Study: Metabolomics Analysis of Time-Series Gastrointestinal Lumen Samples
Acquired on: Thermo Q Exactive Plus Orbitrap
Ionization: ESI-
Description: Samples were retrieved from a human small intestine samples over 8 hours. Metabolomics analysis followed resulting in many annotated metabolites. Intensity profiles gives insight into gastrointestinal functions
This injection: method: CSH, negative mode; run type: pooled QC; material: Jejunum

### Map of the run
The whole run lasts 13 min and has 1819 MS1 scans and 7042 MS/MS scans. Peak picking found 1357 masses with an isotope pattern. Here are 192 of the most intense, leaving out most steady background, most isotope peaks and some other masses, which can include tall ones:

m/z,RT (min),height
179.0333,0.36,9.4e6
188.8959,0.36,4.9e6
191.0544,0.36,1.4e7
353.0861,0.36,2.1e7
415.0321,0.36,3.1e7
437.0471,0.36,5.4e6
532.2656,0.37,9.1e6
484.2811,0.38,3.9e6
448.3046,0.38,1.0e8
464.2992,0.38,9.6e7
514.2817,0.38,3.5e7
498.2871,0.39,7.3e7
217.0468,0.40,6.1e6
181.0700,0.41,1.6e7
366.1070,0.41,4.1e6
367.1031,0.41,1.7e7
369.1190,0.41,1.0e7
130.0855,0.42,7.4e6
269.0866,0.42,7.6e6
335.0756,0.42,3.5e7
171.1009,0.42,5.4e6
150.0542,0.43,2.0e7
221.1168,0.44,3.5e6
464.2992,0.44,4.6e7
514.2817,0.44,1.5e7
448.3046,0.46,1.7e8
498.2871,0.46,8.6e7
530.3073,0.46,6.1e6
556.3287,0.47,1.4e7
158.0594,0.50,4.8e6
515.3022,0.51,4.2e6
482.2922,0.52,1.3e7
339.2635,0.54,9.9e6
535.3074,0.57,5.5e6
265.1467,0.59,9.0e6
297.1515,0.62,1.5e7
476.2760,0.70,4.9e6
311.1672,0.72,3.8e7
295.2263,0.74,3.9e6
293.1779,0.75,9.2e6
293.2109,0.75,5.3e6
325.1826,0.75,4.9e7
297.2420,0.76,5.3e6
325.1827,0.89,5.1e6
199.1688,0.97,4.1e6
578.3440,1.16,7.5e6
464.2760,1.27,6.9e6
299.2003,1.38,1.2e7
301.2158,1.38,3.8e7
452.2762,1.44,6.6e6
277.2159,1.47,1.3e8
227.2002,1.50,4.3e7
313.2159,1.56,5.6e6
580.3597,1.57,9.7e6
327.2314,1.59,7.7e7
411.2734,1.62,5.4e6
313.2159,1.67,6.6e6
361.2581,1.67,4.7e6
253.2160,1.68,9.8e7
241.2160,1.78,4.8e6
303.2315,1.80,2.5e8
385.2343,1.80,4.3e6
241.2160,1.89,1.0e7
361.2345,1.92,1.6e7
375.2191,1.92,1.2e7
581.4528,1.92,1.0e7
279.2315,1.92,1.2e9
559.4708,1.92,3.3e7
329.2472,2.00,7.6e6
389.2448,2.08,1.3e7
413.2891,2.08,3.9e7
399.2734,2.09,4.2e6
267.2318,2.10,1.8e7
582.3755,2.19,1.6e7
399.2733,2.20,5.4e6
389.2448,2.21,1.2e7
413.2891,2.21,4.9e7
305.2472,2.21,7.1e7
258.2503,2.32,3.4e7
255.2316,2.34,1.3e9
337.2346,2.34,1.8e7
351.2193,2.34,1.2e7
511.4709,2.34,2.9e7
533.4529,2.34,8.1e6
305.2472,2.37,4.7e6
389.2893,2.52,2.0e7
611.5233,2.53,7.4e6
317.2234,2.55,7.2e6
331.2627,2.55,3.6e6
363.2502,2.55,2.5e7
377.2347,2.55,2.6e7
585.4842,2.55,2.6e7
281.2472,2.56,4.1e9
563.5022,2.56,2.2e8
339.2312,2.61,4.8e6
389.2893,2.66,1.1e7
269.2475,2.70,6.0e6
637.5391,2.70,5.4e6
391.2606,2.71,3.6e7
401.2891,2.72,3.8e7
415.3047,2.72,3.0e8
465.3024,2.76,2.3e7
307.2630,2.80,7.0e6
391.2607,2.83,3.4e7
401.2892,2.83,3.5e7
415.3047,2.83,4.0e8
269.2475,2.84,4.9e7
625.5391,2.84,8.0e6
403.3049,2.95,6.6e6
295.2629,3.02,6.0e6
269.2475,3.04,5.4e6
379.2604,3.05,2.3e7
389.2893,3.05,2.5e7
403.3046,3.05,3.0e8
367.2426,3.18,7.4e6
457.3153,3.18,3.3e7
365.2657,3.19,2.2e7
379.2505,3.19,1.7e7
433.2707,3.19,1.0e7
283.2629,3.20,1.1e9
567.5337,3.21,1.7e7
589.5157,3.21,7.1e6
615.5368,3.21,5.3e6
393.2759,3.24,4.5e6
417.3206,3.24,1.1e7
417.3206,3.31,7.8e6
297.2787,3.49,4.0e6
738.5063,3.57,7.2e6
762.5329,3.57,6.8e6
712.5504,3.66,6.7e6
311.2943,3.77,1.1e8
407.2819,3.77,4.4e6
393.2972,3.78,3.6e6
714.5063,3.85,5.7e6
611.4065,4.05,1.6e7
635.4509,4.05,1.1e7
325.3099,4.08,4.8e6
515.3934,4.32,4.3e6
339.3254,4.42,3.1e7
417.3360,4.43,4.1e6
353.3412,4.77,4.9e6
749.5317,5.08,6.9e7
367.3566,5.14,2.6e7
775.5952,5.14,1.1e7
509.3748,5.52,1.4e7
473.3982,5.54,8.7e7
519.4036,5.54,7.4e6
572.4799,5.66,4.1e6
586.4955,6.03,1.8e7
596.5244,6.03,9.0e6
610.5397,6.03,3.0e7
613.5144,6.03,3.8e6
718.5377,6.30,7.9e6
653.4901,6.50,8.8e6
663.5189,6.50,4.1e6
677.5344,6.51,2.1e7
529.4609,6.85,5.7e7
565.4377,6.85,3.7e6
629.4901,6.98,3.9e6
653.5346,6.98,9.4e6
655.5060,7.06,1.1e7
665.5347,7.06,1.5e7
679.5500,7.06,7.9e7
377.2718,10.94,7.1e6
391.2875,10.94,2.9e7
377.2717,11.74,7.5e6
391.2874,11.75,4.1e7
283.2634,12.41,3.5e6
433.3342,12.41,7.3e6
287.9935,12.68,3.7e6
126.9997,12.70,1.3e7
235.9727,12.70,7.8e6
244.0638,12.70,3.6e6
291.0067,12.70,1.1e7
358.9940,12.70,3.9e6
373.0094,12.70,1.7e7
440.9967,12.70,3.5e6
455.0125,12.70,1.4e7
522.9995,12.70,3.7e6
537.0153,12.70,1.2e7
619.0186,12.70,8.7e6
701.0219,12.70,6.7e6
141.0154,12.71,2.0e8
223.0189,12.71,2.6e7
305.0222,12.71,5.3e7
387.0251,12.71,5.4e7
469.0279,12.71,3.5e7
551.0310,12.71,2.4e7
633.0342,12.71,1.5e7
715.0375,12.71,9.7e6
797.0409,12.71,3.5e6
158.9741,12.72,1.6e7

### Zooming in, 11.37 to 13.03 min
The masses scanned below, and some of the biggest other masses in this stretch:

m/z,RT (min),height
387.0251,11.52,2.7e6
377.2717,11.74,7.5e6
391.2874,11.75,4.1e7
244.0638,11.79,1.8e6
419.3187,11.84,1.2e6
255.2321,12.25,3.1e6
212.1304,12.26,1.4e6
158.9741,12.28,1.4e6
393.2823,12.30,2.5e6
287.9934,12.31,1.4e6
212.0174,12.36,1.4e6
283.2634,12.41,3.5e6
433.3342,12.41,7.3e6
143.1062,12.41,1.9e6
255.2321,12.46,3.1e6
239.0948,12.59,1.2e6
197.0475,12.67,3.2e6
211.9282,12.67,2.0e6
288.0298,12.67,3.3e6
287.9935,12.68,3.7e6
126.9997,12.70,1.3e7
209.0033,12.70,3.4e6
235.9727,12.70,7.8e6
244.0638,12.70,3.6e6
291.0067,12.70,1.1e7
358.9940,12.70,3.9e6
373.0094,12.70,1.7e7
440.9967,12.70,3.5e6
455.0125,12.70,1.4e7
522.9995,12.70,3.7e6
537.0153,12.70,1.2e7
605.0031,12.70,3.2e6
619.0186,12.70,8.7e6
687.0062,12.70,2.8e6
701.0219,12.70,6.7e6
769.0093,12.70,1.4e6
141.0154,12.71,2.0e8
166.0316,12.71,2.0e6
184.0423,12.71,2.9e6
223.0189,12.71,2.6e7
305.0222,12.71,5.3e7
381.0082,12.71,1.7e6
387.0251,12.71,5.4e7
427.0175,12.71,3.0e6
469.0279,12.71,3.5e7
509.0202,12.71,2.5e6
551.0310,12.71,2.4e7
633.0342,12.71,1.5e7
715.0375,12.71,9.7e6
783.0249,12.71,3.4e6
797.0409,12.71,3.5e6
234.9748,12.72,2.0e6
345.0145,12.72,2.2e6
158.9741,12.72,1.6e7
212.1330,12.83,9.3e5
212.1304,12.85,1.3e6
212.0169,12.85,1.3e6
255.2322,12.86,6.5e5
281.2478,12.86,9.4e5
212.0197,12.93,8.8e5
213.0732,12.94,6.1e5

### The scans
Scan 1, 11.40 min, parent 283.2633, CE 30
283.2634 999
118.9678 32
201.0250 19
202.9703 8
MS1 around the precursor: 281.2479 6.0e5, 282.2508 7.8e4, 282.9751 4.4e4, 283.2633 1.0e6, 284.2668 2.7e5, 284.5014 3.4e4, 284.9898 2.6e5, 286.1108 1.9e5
Composition C18H35O2-; not identified further.

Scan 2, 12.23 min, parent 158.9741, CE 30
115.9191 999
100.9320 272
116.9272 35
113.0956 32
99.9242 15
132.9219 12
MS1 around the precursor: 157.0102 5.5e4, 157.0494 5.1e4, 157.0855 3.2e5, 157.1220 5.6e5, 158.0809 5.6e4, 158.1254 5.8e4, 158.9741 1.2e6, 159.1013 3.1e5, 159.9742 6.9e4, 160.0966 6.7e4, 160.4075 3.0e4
Reads as inorganic or metal-containing ion.

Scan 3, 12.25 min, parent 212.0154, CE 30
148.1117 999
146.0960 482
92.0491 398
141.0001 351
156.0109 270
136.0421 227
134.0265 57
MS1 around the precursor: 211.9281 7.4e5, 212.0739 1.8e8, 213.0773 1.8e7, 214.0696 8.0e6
Unknown. The spectrum may be mixed.

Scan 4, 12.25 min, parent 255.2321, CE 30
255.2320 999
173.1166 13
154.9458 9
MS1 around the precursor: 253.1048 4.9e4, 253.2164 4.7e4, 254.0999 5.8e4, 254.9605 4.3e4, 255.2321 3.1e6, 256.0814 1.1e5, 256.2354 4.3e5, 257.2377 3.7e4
Composition C16H31O2-; not identified further. This scan alone may not settle the call.

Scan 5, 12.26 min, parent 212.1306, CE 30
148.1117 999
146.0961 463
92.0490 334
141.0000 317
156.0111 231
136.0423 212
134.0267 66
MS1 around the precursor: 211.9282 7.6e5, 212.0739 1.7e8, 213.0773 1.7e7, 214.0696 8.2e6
No confident match or formula. The spectrum may be mixed.

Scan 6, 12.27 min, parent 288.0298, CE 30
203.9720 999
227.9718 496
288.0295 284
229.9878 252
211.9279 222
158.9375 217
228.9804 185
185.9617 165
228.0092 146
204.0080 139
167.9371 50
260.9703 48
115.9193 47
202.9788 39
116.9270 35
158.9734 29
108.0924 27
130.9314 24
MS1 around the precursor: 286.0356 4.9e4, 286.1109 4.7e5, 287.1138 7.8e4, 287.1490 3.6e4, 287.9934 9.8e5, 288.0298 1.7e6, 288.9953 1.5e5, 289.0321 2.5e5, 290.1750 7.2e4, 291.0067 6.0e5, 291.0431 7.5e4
Reads as inorganic or metal-containing ion.

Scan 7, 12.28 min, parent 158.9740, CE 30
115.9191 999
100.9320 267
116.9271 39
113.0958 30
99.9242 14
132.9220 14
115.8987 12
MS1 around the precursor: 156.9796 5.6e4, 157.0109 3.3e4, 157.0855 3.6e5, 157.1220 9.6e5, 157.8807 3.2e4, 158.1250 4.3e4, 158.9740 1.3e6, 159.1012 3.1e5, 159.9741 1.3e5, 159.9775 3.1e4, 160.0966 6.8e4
Reads as inorganic or metal-containing ion.

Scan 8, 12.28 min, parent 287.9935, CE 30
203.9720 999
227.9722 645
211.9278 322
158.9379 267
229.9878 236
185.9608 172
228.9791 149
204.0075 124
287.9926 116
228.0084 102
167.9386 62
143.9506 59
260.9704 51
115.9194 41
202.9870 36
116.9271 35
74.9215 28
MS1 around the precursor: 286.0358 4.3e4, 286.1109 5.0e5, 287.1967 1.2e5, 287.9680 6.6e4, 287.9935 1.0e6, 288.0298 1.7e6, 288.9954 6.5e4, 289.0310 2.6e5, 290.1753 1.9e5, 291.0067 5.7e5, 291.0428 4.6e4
Reads as inorganic or metal-containing ion. The spectrum may be mixed.

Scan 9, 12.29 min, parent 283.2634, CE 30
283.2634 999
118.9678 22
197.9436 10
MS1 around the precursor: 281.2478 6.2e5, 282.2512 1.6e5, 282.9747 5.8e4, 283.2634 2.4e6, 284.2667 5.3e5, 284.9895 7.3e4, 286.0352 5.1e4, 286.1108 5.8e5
Composition C18H35O2-; not identified further. This scan alone may not settle the call.

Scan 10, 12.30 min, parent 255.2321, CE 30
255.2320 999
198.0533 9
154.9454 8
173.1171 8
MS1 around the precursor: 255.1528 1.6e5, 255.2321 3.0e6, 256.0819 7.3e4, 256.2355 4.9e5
Composition C16H31O2-; not identified further.

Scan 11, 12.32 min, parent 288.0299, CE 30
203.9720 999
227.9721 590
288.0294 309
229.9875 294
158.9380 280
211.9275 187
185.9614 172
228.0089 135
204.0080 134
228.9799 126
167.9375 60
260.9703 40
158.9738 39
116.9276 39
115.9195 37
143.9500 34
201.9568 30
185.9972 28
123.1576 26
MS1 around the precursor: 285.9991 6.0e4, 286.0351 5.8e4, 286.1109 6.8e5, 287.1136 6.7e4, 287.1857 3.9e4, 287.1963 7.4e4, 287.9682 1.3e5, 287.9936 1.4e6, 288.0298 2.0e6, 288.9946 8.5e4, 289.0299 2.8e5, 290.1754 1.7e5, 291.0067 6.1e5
Reads as inorganic or metal-containing ion.

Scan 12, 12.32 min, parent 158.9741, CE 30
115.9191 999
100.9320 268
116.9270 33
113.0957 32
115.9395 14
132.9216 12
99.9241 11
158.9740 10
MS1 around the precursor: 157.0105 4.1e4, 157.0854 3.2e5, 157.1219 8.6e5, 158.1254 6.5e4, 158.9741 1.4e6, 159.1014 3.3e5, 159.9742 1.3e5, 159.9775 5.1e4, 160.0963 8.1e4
Reads as inorganic or metal-containing ion.

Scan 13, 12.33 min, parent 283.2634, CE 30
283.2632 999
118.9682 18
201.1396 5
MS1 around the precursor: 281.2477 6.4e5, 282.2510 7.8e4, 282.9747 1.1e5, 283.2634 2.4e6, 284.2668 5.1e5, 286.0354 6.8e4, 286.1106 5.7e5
Best ion formula, uncertain: C18H35O2-.

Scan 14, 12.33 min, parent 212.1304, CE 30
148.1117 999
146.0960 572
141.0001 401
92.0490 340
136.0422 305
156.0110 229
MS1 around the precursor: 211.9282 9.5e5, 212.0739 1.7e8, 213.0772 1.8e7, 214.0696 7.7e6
No confident match or formula. The spectrum may be mixed.

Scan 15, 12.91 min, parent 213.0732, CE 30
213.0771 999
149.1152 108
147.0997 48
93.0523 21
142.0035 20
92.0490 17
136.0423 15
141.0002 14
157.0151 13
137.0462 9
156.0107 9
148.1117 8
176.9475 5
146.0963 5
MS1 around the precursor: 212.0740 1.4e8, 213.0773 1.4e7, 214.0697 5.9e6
No confident match or formula. The spectrum may be mixed.

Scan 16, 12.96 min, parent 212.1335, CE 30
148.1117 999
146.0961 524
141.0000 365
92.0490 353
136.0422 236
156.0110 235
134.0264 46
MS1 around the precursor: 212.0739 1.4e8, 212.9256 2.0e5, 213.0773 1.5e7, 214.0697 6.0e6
Unassigned. The spectrum may be mixed.

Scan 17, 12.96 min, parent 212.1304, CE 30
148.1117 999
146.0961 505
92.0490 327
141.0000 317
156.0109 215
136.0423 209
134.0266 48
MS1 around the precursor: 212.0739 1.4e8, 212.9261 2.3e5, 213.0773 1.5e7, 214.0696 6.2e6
Not annotated. The spectrum may be mixed.

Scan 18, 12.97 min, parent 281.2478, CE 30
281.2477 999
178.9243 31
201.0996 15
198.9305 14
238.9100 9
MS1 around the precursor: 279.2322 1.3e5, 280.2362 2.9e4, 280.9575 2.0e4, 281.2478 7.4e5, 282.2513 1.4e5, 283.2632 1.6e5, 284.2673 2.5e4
Composition C18H33O2-; not identified further.

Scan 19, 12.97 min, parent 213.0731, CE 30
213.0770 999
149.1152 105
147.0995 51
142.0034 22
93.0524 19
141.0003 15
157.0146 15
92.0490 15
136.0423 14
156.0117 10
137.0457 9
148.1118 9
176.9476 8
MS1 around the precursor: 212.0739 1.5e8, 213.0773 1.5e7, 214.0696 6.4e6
Unassigned. The spectrum may be mixed.

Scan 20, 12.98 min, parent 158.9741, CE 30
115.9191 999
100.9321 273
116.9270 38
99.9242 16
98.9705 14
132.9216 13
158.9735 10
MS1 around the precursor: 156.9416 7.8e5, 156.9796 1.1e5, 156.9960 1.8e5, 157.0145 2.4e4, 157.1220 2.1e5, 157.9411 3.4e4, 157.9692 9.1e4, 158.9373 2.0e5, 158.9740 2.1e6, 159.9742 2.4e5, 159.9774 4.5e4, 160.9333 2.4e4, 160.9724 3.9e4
Reads as inorganic or metal-containing ion.

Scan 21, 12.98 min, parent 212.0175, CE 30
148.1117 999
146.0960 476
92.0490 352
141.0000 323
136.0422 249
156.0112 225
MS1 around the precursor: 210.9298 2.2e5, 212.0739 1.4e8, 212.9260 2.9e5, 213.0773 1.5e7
No annotation. The spectrum may be mixed.

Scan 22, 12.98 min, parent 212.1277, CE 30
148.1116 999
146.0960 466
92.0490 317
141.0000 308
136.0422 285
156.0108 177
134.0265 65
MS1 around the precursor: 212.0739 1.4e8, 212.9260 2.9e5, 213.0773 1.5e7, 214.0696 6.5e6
Losses from the precursor: CH2O2 + H2O to 148.1116. The spectrum may be mixed.

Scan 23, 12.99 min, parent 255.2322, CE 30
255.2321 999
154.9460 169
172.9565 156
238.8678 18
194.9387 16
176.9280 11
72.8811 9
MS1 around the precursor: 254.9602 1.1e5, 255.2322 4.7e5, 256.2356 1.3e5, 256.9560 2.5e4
Best ion formula, uncertain: C16H31O2-.

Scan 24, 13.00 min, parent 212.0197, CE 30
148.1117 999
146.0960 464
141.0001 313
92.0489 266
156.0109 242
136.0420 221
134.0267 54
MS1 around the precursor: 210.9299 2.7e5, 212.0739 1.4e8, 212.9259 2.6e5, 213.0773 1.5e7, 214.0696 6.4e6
Unassigned. The spectrum may be mixed.

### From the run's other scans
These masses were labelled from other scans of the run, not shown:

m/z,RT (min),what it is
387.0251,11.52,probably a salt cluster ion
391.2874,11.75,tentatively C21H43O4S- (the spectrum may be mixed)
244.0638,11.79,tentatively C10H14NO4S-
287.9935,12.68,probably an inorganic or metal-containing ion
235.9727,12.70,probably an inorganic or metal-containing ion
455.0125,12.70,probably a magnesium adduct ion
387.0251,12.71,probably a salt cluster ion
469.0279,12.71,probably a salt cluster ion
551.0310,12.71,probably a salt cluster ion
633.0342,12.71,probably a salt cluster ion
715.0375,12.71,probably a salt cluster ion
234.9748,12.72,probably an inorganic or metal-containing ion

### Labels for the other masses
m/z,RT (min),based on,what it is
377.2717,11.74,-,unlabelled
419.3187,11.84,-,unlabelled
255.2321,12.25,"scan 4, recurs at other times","probably C16H31O2- (perhaps background, or a peak's tail)"
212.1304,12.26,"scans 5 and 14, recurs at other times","unlabelled (perhaps background, or a peak's tail)"
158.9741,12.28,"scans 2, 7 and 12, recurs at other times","probably an inorganic or metal-containing ion (perhaps background, or a peak's tail)"
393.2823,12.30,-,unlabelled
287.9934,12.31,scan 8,probably an inorganic or metal-containing ion
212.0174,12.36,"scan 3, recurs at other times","unlabelled (perhaps background, or a peak's tail)"
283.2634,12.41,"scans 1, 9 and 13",probably C18H35O2-
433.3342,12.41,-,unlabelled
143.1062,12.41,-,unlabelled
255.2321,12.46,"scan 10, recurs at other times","probably C16H31O2- (perhaps background, or a peak's tail)"
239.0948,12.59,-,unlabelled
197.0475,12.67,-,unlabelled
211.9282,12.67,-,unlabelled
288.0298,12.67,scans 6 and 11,probably an inorganic or metal-containing ion
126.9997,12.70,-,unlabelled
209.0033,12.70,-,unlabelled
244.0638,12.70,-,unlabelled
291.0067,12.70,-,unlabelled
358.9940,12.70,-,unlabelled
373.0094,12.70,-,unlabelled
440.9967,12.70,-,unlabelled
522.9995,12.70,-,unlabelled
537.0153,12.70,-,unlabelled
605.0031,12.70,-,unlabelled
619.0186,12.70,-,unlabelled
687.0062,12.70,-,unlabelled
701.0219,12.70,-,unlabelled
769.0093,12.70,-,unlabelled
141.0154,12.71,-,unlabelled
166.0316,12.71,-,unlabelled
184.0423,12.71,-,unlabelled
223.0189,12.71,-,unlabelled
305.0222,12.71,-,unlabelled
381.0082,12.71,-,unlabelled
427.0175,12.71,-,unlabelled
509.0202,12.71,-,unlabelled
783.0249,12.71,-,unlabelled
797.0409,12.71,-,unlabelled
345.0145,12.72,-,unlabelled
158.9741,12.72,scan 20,probably an inorganic or metal-containing ion
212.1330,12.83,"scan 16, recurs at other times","unlabelled (perhaps background, or a peak's tail)"
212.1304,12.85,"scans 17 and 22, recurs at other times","unlabelled (perhaps background, or a peak's tail)"
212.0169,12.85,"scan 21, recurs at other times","unlabelled (perhaps background, or a peak's tail)"
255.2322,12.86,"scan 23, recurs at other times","tentatively C16H31O2- (perhaps background, or a peak's tail)"
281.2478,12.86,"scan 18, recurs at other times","probably C18H33O2- (perhaps background, or a peak's tail)"
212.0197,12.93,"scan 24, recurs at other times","unlabelled (perhaps background, or a peak's tail)"
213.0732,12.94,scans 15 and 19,unlabelled